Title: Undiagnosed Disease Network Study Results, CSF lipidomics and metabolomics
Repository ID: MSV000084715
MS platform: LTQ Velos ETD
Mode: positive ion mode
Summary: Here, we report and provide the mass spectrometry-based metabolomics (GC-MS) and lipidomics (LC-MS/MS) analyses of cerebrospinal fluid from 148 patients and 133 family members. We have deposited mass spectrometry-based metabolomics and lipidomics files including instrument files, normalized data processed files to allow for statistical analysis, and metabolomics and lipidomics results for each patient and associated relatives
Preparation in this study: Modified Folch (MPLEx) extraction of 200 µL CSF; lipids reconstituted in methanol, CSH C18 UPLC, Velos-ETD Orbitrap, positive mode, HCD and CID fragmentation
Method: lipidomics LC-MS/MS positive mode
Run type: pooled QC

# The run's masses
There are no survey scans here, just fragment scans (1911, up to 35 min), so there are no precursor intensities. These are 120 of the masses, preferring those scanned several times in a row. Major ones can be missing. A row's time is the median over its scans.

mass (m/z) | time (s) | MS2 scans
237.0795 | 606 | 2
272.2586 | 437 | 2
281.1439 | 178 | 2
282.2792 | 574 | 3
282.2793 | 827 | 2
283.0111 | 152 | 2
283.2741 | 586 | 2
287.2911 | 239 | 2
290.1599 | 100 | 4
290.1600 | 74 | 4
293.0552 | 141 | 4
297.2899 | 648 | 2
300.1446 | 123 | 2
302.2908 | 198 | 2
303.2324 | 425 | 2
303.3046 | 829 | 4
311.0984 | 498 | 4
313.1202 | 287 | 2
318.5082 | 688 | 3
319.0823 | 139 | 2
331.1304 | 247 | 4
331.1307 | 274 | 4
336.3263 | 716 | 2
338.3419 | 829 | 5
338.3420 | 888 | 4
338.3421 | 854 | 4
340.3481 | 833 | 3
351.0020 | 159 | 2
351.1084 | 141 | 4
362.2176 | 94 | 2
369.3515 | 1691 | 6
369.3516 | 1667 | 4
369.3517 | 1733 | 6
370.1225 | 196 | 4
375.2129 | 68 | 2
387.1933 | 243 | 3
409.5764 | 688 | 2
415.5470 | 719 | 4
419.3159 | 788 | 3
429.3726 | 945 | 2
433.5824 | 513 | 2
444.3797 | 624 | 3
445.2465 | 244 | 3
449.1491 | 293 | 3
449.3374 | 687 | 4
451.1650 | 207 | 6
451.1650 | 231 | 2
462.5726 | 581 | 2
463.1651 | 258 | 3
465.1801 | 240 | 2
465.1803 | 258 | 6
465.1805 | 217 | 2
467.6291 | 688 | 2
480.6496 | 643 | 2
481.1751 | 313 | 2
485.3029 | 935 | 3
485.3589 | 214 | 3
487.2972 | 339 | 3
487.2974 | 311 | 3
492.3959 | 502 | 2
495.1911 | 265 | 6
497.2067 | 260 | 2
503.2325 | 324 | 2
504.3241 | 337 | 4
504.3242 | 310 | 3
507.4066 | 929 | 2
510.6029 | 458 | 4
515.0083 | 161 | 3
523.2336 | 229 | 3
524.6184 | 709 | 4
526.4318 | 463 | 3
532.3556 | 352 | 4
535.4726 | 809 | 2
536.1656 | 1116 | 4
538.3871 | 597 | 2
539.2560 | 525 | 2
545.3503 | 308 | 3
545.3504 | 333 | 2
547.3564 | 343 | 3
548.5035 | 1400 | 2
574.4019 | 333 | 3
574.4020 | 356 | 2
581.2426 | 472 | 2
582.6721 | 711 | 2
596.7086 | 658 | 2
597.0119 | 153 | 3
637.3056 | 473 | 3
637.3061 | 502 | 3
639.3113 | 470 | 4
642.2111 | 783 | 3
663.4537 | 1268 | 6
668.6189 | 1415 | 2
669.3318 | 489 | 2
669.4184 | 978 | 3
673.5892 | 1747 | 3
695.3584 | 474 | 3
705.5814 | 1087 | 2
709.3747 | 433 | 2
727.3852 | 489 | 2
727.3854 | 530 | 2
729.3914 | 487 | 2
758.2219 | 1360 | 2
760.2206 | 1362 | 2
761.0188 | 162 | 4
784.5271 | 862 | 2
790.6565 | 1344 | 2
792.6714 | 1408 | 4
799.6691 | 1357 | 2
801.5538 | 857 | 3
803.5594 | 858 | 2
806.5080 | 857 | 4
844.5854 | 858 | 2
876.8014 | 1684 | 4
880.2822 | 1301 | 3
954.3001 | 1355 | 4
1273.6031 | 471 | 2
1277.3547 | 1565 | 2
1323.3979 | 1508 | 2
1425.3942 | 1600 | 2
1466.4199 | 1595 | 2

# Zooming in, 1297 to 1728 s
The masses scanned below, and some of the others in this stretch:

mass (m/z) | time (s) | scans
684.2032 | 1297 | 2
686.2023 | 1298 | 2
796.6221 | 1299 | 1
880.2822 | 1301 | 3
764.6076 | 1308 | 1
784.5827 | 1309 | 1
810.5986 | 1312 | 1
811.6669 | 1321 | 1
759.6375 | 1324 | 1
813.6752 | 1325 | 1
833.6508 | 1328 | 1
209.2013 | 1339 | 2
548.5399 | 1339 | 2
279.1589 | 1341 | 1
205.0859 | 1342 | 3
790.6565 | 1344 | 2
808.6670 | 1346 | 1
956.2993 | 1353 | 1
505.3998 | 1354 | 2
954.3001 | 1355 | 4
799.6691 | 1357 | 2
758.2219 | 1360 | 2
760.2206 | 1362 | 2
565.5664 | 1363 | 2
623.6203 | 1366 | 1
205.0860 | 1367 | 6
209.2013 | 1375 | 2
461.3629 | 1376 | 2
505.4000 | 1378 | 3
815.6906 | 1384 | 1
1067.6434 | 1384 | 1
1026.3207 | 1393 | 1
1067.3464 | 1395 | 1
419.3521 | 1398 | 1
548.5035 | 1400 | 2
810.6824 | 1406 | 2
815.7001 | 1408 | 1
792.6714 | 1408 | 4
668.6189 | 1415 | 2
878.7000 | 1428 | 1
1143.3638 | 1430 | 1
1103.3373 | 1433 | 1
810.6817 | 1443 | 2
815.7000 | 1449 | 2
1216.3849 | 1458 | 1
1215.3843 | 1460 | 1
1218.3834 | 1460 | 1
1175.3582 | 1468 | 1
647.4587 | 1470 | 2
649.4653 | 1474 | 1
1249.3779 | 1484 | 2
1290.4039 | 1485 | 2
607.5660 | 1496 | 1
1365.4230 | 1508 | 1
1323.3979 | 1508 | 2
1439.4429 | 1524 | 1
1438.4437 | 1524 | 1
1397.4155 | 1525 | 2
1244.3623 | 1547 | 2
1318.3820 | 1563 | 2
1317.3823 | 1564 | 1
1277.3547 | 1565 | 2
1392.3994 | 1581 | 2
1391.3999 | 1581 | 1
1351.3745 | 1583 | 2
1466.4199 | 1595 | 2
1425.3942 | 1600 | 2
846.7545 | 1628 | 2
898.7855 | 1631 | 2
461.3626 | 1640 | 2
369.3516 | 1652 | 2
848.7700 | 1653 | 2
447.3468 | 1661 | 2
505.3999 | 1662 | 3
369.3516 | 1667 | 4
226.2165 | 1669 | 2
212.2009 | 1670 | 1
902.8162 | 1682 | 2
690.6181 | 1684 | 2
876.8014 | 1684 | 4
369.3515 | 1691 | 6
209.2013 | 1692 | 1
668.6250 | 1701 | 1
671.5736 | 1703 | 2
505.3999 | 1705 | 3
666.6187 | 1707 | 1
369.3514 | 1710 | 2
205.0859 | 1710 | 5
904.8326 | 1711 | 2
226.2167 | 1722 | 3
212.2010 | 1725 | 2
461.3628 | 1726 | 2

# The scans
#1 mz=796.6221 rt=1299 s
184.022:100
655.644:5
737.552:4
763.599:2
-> Best ion formula, uncertain: C46H87NO7P+.

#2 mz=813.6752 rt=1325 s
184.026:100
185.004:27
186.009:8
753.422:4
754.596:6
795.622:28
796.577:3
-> Best ion formula, uncertain: C47H92N2O6P+. What was isolated is the M+2 isotope of that ion.

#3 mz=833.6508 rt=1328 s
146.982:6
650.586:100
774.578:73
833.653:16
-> Likely the lipid SM 42:3;O2 (C47H91N2O6P, [M+Na]+).
Annotated peaks:
146.982 = C2H5NaO4P+
774.578 = C44H82NNaO6P+ loss of C3H9N
833.653 = C47H91N2NaO6P+ precursor

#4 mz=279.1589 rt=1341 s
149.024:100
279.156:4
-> C16H23O4+; most likely C16H22O4 as [M+H]+. No structure assigned.
Annotated peaks:
149.024 = C8H5O3+
279.156 = C16H23O4+ precursor
Candidates for C16H22O4 [M+H]+, with the chance of each:
Octyl hydrogen phthalate, CCCCCCCCOC(=O)c1ccccc1C(=O)O: 28%
Dibutyl phthalate, CCCCOC(=O)c1ccccc1C(=O)OCCCC: 7%
Diisobutyl phthalate, CC(C)COC(=O)c1ccccc1C(=O)OCC(C)C: 6%
not listed: 59%

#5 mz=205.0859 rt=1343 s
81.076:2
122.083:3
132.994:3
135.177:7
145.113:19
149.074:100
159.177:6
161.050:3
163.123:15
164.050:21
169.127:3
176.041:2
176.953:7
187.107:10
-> Best ion formula, uncertain: C12H13O3+. A better scan would help confirm this. Much of the strong signal is not assigned to this ion.

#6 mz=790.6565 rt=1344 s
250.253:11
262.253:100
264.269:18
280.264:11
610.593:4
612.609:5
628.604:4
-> A weak lead: HexCer 42:3;O2, C48H89NO8, [M+H-H2O]+.
Annotated peaks:
250.253 = C17H32N+
262.253 = C18H32N+
264.269 = C18H34N+
280.264 = C18H34NO+
612.609 = C42H78NO+
628.604 = C42H78NO2+

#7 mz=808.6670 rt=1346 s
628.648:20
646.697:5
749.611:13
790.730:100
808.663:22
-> Best ion formula, uncertain: C48H90NO8+. A better scan would help confirm this. Much of the strong signal is not assigned to this ion.

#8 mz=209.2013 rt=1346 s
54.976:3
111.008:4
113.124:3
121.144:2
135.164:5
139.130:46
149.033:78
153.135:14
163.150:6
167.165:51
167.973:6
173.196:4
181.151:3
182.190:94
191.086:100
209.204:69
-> The ion is C13H25N2+. A better scan would help confirm this.

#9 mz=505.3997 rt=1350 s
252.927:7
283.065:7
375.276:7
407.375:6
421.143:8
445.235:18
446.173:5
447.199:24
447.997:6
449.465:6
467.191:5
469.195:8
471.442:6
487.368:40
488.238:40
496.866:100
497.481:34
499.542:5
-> Best ion formula, uncertain: C30H53N2O4+. A better scan would help confirm this. Much of the strong signal is not assigned to this ion.

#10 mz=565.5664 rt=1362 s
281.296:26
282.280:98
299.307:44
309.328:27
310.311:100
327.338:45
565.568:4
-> [M+H]+ of C36H72N2O2; probably N-[2-(hexadecanoylamino)ethyl]octadecanamide, CCCCCCCCCCCCCCCCCC(=O)NCCNC(=O)CCCCCCCCCCCCCCC or a near isomer.
Annotated peaks:
281.296 = C18H37N2+
282.280 = C18H36NO+
299.307 = C18H39N2O+
309.328 = C20H41N2+
310.311 = C20H40NO+
327.338 = C20H43N2O+
565.568 = C36H73N2O2+ precursor

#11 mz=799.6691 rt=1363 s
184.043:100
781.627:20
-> The ion is C46H92N2O6P+. A better scan would help confirm this.

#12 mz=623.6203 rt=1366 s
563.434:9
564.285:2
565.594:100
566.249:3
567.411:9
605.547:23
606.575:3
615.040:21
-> Likely inorganic or metal-containing ion. A better scan would help confirm this.

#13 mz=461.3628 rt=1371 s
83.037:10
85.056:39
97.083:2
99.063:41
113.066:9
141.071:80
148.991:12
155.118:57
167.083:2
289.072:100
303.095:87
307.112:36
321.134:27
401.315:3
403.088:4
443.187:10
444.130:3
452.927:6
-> The ion is C29H49O4+. A better scan would help confirm this. Much of the strong signal is not assigned to this ion.

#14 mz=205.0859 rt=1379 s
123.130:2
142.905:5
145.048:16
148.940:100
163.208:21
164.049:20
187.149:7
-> Best ion formula, uncertain: C12H13O3+. A better scan would help confirm this. Much of the strong signal is not assigned to this ion.

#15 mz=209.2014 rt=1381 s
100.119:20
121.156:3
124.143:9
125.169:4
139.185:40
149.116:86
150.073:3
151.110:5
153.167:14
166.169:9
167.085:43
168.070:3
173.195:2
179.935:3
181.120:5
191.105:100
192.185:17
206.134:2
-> The ion is C13H25N2+. A better scan would help confirm this. Much of the strong signal is not assigned to this ion.

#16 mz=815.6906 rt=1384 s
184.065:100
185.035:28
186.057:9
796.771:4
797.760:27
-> A weak lead: SM 42:2;O2, C47H93N2O6P, [M+H]+. What was isolated is the M+2 isotope of that ion.

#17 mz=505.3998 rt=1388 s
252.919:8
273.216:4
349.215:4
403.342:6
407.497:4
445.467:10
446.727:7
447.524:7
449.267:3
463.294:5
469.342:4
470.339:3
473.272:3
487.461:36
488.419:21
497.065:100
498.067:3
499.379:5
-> Best ion formula, uncertain: C30H53N2O4+. A better scan would help confirm this.

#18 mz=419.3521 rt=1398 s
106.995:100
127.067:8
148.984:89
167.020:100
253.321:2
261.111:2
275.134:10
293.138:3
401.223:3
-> Best ion formula, uncertain: C27H47O3+. A better scan would help confirm this. Much of the strong signal is not assigned to this ion.

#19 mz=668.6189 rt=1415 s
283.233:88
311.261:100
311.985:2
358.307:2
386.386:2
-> Best ion formula, uncertain: C41H82NO5+.
Annotated peaks:
311.261 = C22H33N+•

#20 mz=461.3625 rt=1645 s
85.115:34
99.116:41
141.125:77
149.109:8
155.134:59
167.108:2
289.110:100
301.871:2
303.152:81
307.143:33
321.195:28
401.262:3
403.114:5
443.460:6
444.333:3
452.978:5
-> The ion is C29H49O4+. A better scan would help confirm this. Much of the strong signal is not assigned to this ion.

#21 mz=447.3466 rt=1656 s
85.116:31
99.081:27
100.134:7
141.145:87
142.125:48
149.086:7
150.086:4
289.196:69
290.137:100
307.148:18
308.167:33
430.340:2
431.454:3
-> Best ion formula, uncertain: C28H47O4+. Much of the strong signal is not assigned to this ion.

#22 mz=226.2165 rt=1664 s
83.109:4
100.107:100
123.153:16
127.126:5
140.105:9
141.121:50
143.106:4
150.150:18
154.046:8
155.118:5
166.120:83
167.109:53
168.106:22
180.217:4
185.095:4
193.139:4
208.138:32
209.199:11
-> Best ion formula, uncertain: C14H28NO+. A better scan would help confirm this. Much of the strong signal is not assigned to this ion.

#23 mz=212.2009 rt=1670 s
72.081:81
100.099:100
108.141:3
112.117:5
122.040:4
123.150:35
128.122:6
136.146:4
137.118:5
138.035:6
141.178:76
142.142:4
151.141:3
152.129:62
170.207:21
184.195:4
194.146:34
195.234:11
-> Best ion formula, uncertain: C13H26NO+. Much of the strong signal is not assigned to this ion.

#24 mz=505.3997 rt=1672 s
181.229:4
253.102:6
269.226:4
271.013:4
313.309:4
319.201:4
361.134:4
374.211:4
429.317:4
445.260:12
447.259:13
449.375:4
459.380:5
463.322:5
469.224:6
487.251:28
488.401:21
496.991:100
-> Best ion formula, uncertain: C30H53N2O4+. A better scan would help confirm this. Much of the strong signal is not assigned to this ion.

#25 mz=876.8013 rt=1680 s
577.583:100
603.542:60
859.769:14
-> Best ion formula, uncertain: C55H106NO6+.

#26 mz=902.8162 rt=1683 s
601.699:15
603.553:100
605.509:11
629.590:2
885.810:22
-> The ion is C57H108NO6+. A better scan would help confirm this.

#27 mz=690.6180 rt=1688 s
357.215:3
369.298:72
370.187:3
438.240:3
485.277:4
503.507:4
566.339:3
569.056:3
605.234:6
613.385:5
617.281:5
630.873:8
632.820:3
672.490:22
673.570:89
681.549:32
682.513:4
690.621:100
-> Best ion formula, uncertain: C47H80NO2+. A better scan would help confirm this. Much of the strong signal is not assigned to this ion.

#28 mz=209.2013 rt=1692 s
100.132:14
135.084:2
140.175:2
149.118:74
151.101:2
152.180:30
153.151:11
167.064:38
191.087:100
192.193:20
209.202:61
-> The ion is C13H25N2+. A better scan would help confirm this.

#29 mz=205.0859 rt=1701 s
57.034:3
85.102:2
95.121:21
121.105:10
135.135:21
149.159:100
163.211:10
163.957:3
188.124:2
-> The ion is C12H13O3+. A better scan would help confirm this. Much of the strong signal is not assigned to this ion.

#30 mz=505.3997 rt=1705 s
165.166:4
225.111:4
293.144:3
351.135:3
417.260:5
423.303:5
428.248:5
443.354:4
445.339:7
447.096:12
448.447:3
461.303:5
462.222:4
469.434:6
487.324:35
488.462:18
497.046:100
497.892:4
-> Best ion formula, uncertain: C30H53N2O4+. A better scan would help confirm this. Much of the strong signal is not assigned to this ion.

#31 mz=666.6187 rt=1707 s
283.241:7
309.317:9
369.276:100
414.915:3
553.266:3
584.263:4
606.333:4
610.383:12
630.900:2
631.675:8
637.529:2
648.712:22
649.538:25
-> Best ion formula, uncertain: C45H80NO2+. A better scan would help confirm this.

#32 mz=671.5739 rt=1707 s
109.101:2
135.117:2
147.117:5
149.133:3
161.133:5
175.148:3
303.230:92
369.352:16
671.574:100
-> Level 3: C45H76O2 | [M+Na]+ | CE 18:2 or isomer. Double-bond position and branching are not determined.
Annotated peaks:
161.133 = C12H17+
303.230 = C18H32NaO2+
369.352 = C27H45+
671.574 = C45H76NaO2+ precursor

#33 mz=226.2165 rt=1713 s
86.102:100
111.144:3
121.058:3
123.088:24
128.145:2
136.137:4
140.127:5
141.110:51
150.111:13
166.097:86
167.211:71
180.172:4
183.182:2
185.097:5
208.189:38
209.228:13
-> Best ion formula, uncertain: C14H28NO+. A better scan would help confirm this. Much of the strong signal is not assigned to this ion.

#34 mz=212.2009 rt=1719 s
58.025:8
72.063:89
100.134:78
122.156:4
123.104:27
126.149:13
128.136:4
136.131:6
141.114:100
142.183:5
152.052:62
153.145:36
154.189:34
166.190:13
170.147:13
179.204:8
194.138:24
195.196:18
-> Best ion formula, uncertain: C13H26NO+. A better scan would help confirm this. Much of the strong signal is not assigned to this ion.

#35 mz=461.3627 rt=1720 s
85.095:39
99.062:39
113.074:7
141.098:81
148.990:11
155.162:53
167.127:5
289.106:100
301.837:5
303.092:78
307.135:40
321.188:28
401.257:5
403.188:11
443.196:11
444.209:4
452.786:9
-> Best ion formula, uncertain: C29H49O4+. A better scan would help confirm this. Much of the strong signal is not assigned to this ion.

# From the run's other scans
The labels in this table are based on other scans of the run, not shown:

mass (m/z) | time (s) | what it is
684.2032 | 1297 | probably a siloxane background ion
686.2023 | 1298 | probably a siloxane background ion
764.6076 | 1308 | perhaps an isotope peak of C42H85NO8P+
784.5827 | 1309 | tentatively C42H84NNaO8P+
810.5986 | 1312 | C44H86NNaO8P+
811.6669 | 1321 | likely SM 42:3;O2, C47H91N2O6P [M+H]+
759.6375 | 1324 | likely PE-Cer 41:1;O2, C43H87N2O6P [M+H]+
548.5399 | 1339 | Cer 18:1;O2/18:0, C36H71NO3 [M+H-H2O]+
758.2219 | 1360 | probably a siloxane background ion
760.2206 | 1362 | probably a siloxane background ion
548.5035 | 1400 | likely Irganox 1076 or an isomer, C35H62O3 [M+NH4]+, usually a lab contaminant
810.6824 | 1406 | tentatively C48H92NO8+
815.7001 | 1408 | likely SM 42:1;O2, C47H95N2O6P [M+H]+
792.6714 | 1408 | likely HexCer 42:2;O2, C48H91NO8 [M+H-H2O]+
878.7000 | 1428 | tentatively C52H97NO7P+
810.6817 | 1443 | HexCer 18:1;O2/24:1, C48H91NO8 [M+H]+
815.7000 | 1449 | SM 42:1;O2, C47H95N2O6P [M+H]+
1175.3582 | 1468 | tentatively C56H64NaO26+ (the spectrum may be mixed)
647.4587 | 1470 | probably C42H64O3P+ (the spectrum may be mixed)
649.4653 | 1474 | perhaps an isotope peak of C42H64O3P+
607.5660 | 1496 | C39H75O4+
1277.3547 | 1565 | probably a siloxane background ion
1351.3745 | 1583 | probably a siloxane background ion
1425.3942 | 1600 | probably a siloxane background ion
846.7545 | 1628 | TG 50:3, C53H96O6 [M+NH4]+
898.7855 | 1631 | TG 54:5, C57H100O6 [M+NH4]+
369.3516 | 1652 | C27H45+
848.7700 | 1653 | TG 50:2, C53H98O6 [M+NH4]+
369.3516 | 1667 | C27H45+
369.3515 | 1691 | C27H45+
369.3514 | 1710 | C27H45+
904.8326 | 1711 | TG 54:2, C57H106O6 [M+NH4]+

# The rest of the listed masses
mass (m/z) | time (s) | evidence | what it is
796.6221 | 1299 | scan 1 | tentatively C46H87NO7P+
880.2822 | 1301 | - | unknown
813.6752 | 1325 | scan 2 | perhaps an isotope peak of C47H92N2O6P+
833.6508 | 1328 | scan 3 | likely SM 42:3;O2, C47H91N2O6P [M+Na]+
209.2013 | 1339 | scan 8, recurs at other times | probably C13H25N2+ (perhaps background, or a peak's tail)
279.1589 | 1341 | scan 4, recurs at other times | probably C16H22O4 [M+H]+ (perhaps background, or a peak's tail)
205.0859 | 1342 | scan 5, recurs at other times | tentatively C12H13O3+ (the spectrum may be mixed) (perhaps background, or a peak's tail)
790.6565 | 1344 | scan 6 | tentatively HexCer 42:3;O2, C48H89NO8 [M+H-H2O]+
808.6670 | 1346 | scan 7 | tentatively C48H90NO8+ (the spectrum may be mixed)
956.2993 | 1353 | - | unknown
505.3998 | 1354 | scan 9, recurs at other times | tentatively C30H53N2O4+ (the spectrum may be mixed) (perhaps background, or a peak's tail)
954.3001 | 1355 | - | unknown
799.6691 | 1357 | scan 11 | probably C46H92N2O6P+
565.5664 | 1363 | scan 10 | likely N-[2-(hexadecanoylamino)ethyl]octadecanamide or an isomer, C36H72N2O2 [M+H]+, usually a lab contaminant
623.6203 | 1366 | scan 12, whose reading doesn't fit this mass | unknown
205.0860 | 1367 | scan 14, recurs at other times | tentatively C12H13O3+ (the spectrum may be mixed) (perhaps background, or a peak's tail)
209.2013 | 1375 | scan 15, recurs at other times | probably C13H25N2+ (the spectrum may be mixed) (perhaps background, or a peak's tail)
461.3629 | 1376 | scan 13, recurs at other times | probably C29H49O4+ (the spectrum may be mixed) (perhaps background, or a peak's tail)
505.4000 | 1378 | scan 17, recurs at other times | tentatively C30H53N2O4+ (perhaps background, or a peak's tail)
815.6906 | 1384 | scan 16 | perhaps an isotope peak of C47H94N2O6P+
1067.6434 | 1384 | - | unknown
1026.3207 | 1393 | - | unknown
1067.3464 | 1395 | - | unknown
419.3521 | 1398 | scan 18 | tentatively C27H47O3+ (the spectrum may be mixed)
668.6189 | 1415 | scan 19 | tentatively C41H82NO5+
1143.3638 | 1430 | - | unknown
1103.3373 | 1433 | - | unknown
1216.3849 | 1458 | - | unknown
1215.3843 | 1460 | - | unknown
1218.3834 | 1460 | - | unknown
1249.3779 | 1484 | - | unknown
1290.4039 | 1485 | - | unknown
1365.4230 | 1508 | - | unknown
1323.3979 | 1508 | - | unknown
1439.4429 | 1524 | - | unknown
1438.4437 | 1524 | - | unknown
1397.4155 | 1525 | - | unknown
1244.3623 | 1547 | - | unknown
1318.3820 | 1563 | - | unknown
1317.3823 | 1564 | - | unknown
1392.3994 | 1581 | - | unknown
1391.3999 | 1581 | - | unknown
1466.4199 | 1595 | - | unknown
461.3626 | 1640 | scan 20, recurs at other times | probably C29H49O4+ (the spectrum may be mixed) (perhaps background, or a peak's tail)
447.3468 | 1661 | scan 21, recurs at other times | tentatively C28H47O4+ (the spectrum may be mixed) (perhaps background, or a peak's tail)
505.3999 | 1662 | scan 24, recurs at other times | tentatively C30H53N2O4+ (the spectrum may be mixed) (perhaps background, or a peak's tail)
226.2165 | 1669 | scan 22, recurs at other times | tentatively C14H28NO+ (the spectrum may be mixed) (perhaps background, or a peak's tail)
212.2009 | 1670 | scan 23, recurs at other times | tentatively C13H26NO+ (the spectrum may be mixed) (perhaps background, or a peak's tail)
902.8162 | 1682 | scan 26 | probably C57H108NO6+
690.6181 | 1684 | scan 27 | tentatively C47H80NO2+ (the spectrum may be mixed)
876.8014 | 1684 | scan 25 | tentatively C55H106NO6+
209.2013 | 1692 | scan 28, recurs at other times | probably C13H25N2+ (perhaps background, or a peak's tail)
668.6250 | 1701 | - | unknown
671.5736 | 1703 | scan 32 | tentatively CE 18:2 or an isomer, C45H76O2 [M+Na]+
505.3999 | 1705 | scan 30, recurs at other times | tentatively C30H53N2O4+ (the spectrum may be mixed) (perhaps background, or a peak's tail)
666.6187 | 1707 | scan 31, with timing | probably [M+NH4]+ of the molecule that gives 671.5736 (tentatively CE 18:2 or an isomer)
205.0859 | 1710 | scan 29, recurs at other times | probably C12H13O3+ (the spectrum may be mixed) (perhaps background, or a peak's tail)
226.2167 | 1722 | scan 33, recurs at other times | tentatively C14H28NO+ (the spectrum may be mixed) (perhaps background, or a peak's tail)
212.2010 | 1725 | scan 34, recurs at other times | tentatively C13H26NO+ (the spectrum may be mixed) (perhaps background, or a peak's tail)
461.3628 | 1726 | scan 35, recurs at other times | tentatively C29H49O4+ (the spectrum may be mixed) (perhaps background, or a peak's tail)

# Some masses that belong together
- At 1703 s, 2 masses probably come from one molecule, tentatively CE 18:2 or an isomer (C45H76O2): 671.5736 [M+Na]+ and 666.6187 [M+NH4]+.